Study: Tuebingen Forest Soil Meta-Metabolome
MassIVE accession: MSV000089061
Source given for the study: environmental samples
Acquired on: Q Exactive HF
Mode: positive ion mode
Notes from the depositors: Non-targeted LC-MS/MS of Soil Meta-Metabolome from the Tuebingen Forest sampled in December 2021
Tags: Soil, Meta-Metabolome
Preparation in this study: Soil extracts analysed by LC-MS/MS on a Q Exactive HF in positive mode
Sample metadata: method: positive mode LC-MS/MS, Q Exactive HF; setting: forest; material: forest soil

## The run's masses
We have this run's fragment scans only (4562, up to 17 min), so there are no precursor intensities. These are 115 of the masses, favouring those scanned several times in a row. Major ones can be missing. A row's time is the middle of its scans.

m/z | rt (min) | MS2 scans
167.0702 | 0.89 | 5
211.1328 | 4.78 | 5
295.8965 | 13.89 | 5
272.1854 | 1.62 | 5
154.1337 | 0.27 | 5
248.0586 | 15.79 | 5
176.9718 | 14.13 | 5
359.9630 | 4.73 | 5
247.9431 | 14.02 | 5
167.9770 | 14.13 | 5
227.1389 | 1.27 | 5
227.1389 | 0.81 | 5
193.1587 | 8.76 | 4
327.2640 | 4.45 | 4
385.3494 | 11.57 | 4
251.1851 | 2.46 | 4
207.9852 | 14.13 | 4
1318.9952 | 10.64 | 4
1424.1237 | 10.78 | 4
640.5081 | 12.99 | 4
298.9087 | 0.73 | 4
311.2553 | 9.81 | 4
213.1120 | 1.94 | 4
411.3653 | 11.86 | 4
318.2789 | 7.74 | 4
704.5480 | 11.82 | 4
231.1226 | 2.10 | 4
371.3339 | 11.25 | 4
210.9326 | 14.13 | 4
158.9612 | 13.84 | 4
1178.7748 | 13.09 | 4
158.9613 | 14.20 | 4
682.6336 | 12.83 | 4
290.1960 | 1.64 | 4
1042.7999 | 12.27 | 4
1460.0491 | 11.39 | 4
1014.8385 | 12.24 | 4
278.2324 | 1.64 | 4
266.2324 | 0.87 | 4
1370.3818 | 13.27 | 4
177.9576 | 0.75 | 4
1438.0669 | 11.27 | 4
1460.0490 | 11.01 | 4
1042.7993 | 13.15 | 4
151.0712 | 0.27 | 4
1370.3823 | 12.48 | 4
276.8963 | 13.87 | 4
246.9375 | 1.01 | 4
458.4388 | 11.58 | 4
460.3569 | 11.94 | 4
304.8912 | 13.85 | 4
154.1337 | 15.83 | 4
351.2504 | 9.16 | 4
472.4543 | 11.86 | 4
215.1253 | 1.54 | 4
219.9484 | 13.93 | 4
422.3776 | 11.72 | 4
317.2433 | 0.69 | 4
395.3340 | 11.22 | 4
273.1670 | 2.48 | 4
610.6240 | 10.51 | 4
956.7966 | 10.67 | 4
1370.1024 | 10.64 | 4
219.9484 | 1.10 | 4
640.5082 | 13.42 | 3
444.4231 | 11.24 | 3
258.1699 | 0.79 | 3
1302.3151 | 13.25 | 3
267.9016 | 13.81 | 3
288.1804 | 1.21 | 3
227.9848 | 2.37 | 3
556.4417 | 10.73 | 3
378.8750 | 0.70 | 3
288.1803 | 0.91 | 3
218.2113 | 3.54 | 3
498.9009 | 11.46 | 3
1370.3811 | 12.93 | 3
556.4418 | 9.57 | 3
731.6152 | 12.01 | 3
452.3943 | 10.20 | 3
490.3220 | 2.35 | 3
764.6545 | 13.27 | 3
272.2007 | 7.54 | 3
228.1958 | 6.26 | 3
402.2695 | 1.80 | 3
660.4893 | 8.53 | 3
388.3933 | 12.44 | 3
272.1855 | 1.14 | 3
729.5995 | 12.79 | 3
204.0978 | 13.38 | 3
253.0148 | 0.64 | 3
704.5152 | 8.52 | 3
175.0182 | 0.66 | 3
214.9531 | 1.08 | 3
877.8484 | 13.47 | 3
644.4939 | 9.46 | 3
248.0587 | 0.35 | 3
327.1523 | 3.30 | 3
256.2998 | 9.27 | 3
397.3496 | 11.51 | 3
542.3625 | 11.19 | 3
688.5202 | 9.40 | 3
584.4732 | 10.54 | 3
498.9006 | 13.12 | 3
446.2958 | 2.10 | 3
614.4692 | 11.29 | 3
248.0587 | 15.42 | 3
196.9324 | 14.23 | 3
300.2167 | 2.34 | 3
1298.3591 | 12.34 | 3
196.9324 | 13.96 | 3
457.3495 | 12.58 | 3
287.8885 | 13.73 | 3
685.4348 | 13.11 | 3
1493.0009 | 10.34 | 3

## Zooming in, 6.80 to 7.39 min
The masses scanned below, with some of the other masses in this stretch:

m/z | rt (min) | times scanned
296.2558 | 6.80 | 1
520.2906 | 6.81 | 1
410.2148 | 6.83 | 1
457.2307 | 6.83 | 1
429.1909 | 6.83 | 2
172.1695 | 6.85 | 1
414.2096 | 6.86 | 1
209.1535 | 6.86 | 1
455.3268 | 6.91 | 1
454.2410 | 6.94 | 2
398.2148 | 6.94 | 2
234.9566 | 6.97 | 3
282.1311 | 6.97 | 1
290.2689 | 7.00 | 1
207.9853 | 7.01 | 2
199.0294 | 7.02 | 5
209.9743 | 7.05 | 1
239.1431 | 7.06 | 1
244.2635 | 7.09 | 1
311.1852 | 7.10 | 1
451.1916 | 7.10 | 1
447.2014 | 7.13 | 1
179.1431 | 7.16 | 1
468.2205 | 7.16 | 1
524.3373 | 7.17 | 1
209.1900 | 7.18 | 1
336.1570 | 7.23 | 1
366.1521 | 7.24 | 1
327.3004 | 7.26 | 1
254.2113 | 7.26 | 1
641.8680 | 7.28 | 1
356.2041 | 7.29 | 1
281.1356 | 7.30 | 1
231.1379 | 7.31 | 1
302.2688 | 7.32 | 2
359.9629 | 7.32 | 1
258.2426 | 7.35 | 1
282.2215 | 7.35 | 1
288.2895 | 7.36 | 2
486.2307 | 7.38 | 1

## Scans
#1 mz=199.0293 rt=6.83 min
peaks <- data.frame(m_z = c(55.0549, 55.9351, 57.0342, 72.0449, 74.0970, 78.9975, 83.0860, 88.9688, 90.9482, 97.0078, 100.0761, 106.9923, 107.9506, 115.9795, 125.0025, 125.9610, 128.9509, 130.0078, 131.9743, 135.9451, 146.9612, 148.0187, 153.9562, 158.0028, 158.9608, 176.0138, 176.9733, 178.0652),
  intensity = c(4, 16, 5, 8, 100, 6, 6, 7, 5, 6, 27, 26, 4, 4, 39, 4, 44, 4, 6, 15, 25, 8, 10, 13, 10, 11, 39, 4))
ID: Fragments with one fitting formula: 72.0449 C3H6NO+.

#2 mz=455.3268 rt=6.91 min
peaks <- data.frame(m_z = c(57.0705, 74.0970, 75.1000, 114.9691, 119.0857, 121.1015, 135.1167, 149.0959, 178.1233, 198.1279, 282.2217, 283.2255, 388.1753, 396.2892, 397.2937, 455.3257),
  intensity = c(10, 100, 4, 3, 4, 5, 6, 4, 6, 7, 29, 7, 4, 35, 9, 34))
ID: Fragments with one fitting formula: 121.1015 C9H13+, 74.0970 C4H12N+.

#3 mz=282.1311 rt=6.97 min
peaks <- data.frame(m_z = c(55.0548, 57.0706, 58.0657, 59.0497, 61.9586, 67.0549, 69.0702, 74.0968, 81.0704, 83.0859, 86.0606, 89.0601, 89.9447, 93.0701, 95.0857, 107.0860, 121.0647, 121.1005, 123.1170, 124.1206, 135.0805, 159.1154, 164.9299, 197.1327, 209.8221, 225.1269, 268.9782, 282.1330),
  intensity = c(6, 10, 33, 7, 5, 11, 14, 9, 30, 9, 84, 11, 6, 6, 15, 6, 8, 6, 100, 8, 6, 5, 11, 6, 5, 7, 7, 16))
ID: Fragments with one fitting formula: 123.1170 C9H15+, 107.0860 C8H11+, 95.0857 C7H11+, 93.0701 C7H9+, 89.0601 C4H9O2+, 86.0606 C4H8NO+, 83.0859 C6H11+, 81.0704 C6H9+, 74.0968 C4H12N+, 69.0702 C5H9+, 67.0549 C5H7+, 59.0497 C3H7O+, 58.0657 C3H8N+, 55.0548 C4H7+.

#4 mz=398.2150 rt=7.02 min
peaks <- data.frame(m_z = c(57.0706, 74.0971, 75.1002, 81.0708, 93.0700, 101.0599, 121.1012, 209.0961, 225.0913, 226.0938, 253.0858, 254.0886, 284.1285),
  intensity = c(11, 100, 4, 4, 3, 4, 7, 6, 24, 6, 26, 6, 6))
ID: Tentative formulas, best first: C24H32NO2S+, score 0.08. Fragments with one fitting formula: 121.1012 C9H13+, 74.0971 C4H12N+.

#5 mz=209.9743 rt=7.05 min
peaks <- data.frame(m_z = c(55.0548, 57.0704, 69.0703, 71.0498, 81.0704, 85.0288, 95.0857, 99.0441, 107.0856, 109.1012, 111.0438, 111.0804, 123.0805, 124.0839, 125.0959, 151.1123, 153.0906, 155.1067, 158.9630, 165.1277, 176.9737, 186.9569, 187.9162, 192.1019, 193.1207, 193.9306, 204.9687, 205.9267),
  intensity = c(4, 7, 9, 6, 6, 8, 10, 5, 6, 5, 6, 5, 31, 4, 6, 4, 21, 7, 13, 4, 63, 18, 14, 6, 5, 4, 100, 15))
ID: Unknown.

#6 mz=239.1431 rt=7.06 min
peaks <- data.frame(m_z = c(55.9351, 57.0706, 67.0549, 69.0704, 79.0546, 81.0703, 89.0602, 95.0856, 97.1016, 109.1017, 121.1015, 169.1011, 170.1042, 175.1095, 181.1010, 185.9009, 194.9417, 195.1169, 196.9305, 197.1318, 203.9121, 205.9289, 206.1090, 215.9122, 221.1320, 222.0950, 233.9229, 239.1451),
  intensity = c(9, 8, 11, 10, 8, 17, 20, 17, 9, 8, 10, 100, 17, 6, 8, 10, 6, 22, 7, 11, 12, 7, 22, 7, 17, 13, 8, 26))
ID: The ion is C17H19O+. (p = 0.94).
Peak formulas, by exact mass:
- 239.1451 = C17H19O+ (precursor)
- 206.1090 = C16H14+•
- 195.1169 = C15H15+ (C2H4O lost)
- 181.1010 = C14H13+ (C3H6O lost)
- 169.1011 = C13H13+ (C4H6O lost)
- 121.1015 = C9H13+ (C8H6O lost)
- 109.1017 = C8H13+ (C9H6O lost)
- 97.1016 = C7H13+ (C10H6O lost)
- 95.0856 = C7H11+ (C10H8O lost)
- 81.0703 = C6H9+ (C11H10O lost)
- 79.0546 = C6H7+ (C11H12O lost)
- 69.0704 = C5H9+ (C12H10O lost)
- 67.0549 = C5H7+ (C12H12O lost)
- 57.0706 = C4H9+ (C13H10O lost)

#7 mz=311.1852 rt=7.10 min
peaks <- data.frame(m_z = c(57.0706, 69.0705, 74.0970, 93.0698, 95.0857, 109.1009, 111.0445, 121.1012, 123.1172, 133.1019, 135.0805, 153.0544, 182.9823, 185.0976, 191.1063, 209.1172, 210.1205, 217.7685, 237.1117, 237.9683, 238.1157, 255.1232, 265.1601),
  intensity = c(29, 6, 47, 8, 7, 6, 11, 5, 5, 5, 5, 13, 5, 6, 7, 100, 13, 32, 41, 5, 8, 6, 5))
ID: C17H27O5+; most likely C17H26O5 as [M+H]+. No structure assigned. This scan alone may not settle the call. (p = 0.84).
Peak formulas, by exact mass:
- 255.1232 = C13H19O5+ (C4H8 lost)
- 209.1172 = C12H17O3+ (C5H10O2 lost)
- 191.1063 = C12H15O2+ (C5H12O3 lost)
- 153.0544 = C8H9O3+ (C9H18O2 lost)
- 135.0805 = C9H11O+ (C8H16O4 lost)
- 133.1019 = C10H13+ (C7H14O5 lost)
- 123.1172 = C9H15+ (C8H12O5 lost)
- 121.1012 = C9H13+ (C8H14O5 lost)
- 111.0445 = C6H7O2+
- 109.1009 = C8H13+
- 95.0857 = C7H11+
- 93.0698 = C7H9+
- 69.0705 = C5H9+
- 57.0706 = C4H9+

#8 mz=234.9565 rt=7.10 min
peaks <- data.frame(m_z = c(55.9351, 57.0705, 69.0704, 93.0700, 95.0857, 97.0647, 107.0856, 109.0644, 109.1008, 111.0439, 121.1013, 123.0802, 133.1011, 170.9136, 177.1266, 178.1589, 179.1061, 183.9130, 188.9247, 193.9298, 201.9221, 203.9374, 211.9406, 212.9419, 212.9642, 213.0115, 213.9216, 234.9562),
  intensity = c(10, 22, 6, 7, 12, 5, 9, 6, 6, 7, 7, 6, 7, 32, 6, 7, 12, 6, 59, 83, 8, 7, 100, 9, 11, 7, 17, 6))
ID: Probably not a sample metabolite as such: iron adduct ion, FeC5H8N2O3Cl+. (p = 0.69)

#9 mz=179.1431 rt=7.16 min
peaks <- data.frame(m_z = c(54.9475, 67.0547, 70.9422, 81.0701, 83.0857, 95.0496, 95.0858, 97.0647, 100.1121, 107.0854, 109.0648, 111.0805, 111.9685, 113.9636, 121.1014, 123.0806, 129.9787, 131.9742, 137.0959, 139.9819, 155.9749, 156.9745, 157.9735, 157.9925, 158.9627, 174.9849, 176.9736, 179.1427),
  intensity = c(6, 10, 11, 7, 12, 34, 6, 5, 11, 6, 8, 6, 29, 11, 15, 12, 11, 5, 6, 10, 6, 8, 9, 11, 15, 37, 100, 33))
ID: C12H19O+; most likely C12H18O as [M+H]+. No structure assigned. Some main peaks are unassigned, so the spectrum may be mixed.

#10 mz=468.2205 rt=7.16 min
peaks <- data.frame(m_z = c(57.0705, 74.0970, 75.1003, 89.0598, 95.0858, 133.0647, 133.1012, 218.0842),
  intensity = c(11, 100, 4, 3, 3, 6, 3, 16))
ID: Tentative composition C21H35NNaO9+. Another ion of the same compound would help confirm this. (p = 0.59).
Peak formulas, by exact mass:
- 133.0647 = C9H9O+
- 74.0970 = C4H12N+
- 57.0705 = C4H9+

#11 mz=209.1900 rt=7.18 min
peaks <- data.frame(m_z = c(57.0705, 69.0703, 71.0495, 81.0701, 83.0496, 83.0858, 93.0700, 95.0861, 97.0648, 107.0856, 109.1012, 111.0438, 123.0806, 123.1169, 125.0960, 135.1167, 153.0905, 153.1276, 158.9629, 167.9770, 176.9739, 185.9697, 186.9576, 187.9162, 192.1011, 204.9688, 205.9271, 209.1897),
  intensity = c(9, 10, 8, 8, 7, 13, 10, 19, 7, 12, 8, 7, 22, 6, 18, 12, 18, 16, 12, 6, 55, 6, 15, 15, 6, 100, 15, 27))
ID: Tentative composition C14H25O+. Some main peaks are unassigned, so the spectrum may be mixed.

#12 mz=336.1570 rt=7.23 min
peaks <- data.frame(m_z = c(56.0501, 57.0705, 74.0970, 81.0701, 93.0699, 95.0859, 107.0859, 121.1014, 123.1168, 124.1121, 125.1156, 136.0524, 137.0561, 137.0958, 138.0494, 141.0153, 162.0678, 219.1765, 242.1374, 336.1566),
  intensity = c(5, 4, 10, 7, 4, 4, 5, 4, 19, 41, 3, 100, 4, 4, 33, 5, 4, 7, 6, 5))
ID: Tentative composition C15H27ClNO5+. (p = 0.50).
Peak formulas, by exact mass:
- 336.1566 = C15H27ClNO5+ (precursor)
- 162.0678 = C7H13ClNO+ (C8H14O4 lost)
- 137.0958 = C9H13O+ (C6H14ClNO4 lost)
- 136.0524 = C5H11ClNO+
- 124.1121 = C8H14N+
- 123.1168 = C9H15+
- 107.0859 = C8H11+
- 95.0859 = C7H11+
- 81.0701 = C6H9+
- 74.0970 = C4H12N+
- 56.0501 = C3H6N+
Possible structures for C15H26ClNO5 [M+H]+ (probability):
- 0.15 CC1(C)CC(OC(=O)CCC(=O)O)CC(C)(C)N1OCCCl (in silico)
- 0.85 something else

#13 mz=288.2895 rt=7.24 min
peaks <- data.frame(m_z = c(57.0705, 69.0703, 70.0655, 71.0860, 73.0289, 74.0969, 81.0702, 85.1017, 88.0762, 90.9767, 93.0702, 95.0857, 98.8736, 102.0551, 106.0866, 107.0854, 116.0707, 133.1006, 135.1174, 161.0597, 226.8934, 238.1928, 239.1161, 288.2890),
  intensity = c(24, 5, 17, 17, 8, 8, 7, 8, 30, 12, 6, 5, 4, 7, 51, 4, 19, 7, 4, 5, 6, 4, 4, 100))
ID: The ion is C17H38NO2+. (p = 0.99). Class: Fatty Acyls.
Peak formulas, by exact mass:
- 288.2890 = C17H38NO2+ (precursor)
- 135.1174 = C10H15+
- 107.0854 = C8H11+
- 95.0857 = C7H11+
- 93.0702 = C7H9+
- 85.1017 = C6H13+
- 81.0702 = C6H9+
- 73.0289 = C3H5O2+
- 71.0860 = C5H11+
- 69.0703 = C5H9+
- 57.0705 = C4H9+

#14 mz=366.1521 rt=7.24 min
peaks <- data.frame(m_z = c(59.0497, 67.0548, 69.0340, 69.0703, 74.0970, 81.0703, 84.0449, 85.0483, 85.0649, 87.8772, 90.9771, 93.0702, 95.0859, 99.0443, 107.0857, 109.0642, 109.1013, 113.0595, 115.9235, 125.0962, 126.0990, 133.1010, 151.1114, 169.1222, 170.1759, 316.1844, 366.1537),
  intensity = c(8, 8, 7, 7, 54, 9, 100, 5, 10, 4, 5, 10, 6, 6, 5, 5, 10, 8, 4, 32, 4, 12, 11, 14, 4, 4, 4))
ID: Tentative formulas, best first: C16H25NNaO7+, score 0.22; C22H24NO2S+, score 0.21. Fragments with one fitting formula: 125.0962 C8H13O+, 109.1013 C8H13+, 107.0857 C8H11+, 99.0443 C5H7O2+, 95.0859 C7H11+, 93.0702 C7H9+, 85.0649 C5H9O+, 84.0449 C4H6NO+, 81.0703 C6H9+, 74.0970 C4H12N+, 69.0703 C5H9+, 69.0340 C4H5O+, 67.0548 C5H7+, 59.0497 C3H7O+. Commonly read as 84.0449 (glutamate or glutamine fragment), though other structures fit.

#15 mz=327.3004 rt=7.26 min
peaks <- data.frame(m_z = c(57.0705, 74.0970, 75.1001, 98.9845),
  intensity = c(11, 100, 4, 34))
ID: The ion is C19H39N2O2+. (p = 0.99).
Peak formulas, by exact mass:
- 74.0970 = C4H12N+
- 57.0705 = C4H9+

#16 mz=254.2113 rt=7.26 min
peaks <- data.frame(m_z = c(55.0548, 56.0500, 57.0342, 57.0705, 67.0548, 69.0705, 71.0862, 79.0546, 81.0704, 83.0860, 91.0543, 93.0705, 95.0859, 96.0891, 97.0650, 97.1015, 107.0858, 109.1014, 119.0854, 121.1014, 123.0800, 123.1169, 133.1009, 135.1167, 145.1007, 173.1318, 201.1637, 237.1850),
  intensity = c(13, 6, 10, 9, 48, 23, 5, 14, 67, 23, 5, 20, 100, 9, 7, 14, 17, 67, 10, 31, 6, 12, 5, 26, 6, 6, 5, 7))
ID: The ion is C15H28NO2+. (p = 1.00).
Peak formulas, by exact mass:
- 237.1850 = C15H25O2+ (NH3 lost)
- 201.1637 = C15H21+ (2 H2O + NH3 lost)
- 135.1167 = C10H15+ (C5H13NO2 lost)
- 133.1009 = C10H13+
- 123.1169 = C9H15+ (C6H13NO2 lost)
- 123.0800 = C8H11O+ (C7H17NO lost)
- 121.1014 = C9H13+ (C6H15NO2 lost)
- 119.0854 = C9H11+
- 109.1014 = C8H13+ (C7H15NO2 lost)
- 107.0858 = C8H11+ (C7H17NO2 lost)
- 97.1015 = C7H13+ (C8H15NO2 lost)
- 97.0650 = C6H9O+ (C9H19NO lost)
- 95.0859 = C7H11+ (C8H17NO2 lost)
- 93.0705 = C7H9+ (C8H19NO2 lost)
- 91.0543 = C7H7+
- 83.0860 = C6H11+ (C9H17NO2 lost)
- 81.0704 = C6H9+ (C9H19NO2 lost)
- 79.0546 = C6H7+ (C9H21NO2 lost)
- 71.0862 = C5H11+ (C10H17NO2 lost)
- 69.0705 = C5H9+ (C10H19NO2 lost)
- 67.0548 = C5H7+ (C10H21NO2 lost)
- 57.0705 = C4H9+ (C11H19NO2 lost)
- 57.0342 = C3H5O+ (C12H23NO lost)
- 55.0548 = C4H7+ (C11H21NO2 lost)

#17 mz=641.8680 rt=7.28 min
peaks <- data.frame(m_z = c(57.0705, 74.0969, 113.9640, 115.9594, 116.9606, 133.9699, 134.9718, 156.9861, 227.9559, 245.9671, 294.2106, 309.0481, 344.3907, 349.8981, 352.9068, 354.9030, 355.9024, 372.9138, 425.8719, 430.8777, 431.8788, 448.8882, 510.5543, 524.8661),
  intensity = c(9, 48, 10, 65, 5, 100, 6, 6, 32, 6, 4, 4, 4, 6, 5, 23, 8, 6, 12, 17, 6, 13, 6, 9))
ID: Reads as inorganic or metal-containing ion. (p = 0.80)

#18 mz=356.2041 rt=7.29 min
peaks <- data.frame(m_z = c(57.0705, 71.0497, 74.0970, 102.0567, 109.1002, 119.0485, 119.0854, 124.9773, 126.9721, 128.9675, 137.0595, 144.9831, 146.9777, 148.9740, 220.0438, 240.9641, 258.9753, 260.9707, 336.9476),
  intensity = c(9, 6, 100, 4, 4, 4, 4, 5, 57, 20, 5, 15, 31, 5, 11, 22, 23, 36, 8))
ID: Fragments with one fitting formula: 74.0970 C4H12N+, 71.0497 C4H7O+, 57.0705 C4H9+.

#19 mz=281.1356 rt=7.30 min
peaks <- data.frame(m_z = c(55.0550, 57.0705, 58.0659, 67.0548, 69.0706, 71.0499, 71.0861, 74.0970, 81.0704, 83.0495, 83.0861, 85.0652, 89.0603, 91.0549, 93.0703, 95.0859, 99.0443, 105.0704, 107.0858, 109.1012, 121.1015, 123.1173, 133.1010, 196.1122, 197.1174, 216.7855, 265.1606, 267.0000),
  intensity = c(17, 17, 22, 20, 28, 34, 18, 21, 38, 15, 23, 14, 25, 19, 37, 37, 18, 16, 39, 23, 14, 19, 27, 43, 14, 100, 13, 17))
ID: Fragments with one fitting formula: 123.1173 C9H15+, 121.1015 C9H13+, 109.1012 C8H13+, 107.0858 C8H11+, 105.0704 C8H9+, 99.0443 C5H7O2+, 95.0859 C7H11+, 93.0703 C7H9+, 91.0549 C7H7+, 89.0603 C4H9O2+, 85.0652 C5H9O+, 83.0861 C6H11+, 83.0495 C5H7O+, 81.0704 C6H9+, 74.0970 C4H12N+, 71.0861 C5H11+, 67.0548 C5H7+. Commonly read as 91.0549 (benzyl or tropylium), 89.0603 (polyethylene glycol unit), though other structures fit.

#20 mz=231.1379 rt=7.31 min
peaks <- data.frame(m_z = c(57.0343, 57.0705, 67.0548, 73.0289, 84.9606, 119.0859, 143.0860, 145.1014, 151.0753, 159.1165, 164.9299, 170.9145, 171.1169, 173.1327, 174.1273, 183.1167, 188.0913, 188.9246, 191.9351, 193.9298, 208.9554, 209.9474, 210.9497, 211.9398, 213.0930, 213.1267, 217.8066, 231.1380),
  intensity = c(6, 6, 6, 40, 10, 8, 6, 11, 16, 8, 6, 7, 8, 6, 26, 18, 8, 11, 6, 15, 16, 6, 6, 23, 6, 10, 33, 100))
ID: Tentative composition C15H19O2+.

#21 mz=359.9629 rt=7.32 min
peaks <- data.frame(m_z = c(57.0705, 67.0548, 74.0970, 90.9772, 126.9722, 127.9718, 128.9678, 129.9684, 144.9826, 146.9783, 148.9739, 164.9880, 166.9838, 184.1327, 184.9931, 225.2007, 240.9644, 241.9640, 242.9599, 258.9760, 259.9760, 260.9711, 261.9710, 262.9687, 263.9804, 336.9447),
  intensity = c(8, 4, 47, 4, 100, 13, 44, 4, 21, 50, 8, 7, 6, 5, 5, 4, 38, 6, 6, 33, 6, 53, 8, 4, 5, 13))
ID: Reads as inorganic or metal-containing ion. (p = 0.80)

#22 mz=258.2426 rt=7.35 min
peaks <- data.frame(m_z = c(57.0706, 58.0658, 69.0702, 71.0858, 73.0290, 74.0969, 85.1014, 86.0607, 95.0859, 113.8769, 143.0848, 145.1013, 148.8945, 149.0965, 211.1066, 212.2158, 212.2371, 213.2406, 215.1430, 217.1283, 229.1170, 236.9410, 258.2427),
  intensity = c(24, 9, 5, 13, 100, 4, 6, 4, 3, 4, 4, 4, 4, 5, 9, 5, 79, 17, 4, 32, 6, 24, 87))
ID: C15H32NO2+; most likely C15H31NO2 as [M+H]+. No structure assigned. (p = 0.81).
Peak formulas, by exact mass:
- 258.2427 = C15H32NO2+ (precursor)
- 212.2371 = C14H30N+ (CH2O2 lost)
- 86.0607 = C4H8NO+ (C11H24O lost)
- 85.1014 = C6H13+ (C9H19NO2 lost)
- 74.0969 = C4H12N+ (C11H20O2 lost)
- 73.0290 = C3H5O2+ (C12H27N lost)
- 71.0858 = C5H11+ (C10H21NO2 lost)
- 69.0702 = C5H9+ (C10H23NO2 lost)
- 58.0658 = C3H8N+
- 57.0706 = C4H9+

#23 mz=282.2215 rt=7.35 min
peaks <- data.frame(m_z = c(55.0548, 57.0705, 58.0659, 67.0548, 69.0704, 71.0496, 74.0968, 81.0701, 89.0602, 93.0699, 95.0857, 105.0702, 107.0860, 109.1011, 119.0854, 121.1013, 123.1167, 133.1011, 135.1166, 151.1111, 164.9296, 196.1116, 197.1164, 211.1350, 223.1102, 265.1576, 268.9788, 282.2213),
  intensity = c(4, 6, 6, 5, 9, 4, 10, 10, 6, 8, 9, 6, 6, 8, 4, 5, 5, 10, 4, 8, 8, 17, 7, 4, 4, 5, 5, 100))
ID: Tentative composition C20H28N+. (p = 0.85).
Peak formulas, by exact mass:
- 282.2213 = C20H28N+ (precursor)
- 135.1166 = C10H15+ (C10H13N lost)
- 133.1011 = C10H13+ (C10H15N lost)
- 123.1167 = C9H15+ (C11H13N lost)
- 121.1013 = C9H13+ (C11H15N lost)
- 119.0854 = C9H11+ (C11H17N lost)
- 109.1011 = C8H13+ (C12H15N lost)
- 107.0860 = C8H11+ (C12H17N lost)
- 105.0702 = C8H9+ (C12H19N lost)
- 95.0857 = C7H11+ (C13H17N lost)
- 93.0699 = C7H9+ (C13H19N lost)
- 81.0701 = C6H9+
- 74.0968 = C4H12N+
- 69.0704 = C5H9+
- 67.0548 = C5H7+
- 58.0659 = C3H8N+
- 57.0705 = C4H9+
- 55.0548 = C4H7+

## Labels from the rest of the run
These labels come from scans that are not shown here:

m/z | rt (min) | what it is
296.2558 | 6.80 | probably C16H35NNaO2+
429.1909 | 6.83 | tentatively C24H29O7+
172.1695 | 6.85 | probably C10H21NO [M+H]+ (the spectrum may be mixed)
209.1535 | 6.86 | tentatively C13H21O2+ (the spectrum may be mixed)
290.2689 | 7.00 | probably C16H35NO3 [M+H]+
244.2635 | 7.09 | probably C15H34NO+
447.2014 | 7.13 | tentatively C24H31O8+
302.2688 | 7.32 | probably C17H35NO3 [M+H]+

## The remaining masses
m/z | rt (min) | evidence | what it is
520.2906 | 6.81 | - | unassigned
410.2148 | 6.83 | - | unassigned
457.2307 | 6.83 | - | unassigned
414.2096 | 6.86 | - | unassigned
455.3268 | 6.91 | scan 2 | unassigned
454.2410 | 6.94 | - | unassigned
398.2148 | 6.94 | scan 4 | unassigned
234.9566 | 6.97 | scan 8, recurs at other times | probably an iron adduct ion (perhaps background, or a peak's tail)
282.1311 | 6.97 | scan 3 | unassigned
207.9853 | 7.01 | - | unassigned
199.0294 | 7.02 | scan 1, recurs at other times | unassigned (perhaps background, or a peak's tail)
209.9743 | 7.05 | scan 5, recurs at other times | unassigned (perhaps background, or a peak's tail)
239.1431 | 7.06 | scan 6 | C17H19O+
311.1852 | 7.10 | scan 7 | probably C17H26O5 [M+H]+
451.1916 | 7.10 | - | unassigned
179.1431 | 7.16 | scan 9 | probably C12H18O [M+H]+ (the spectrum may be mixed)
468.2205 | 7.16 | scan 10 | tentatively C21H35NNaO9+
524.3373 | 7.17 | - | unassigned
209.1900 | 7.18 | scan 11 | tentatively C14H25O+ (the spectrum may be mixed)
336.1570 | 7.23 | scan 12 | tentatively C15H27ClNO5+
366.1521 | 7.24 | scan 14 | unassigned
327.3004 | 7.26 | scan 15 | C19H39N2O2+
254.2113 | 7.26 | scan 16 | C15H28NO2+
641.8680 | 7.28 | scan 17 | probably an inorganic or metal-containing ion
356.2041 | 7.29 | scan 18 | unassigned
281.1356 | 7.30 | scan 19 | unassigned
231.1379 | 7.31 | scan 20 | tentatively C15H19O2+
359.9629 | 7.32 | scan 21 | probably an inorganic or metal-containing ion
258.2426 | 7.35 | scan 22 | probably C15H31NO2 [M+H]+
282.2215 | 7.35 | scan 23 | tentatively C20H28N+
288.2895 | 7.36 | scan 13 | C17H38NO2+
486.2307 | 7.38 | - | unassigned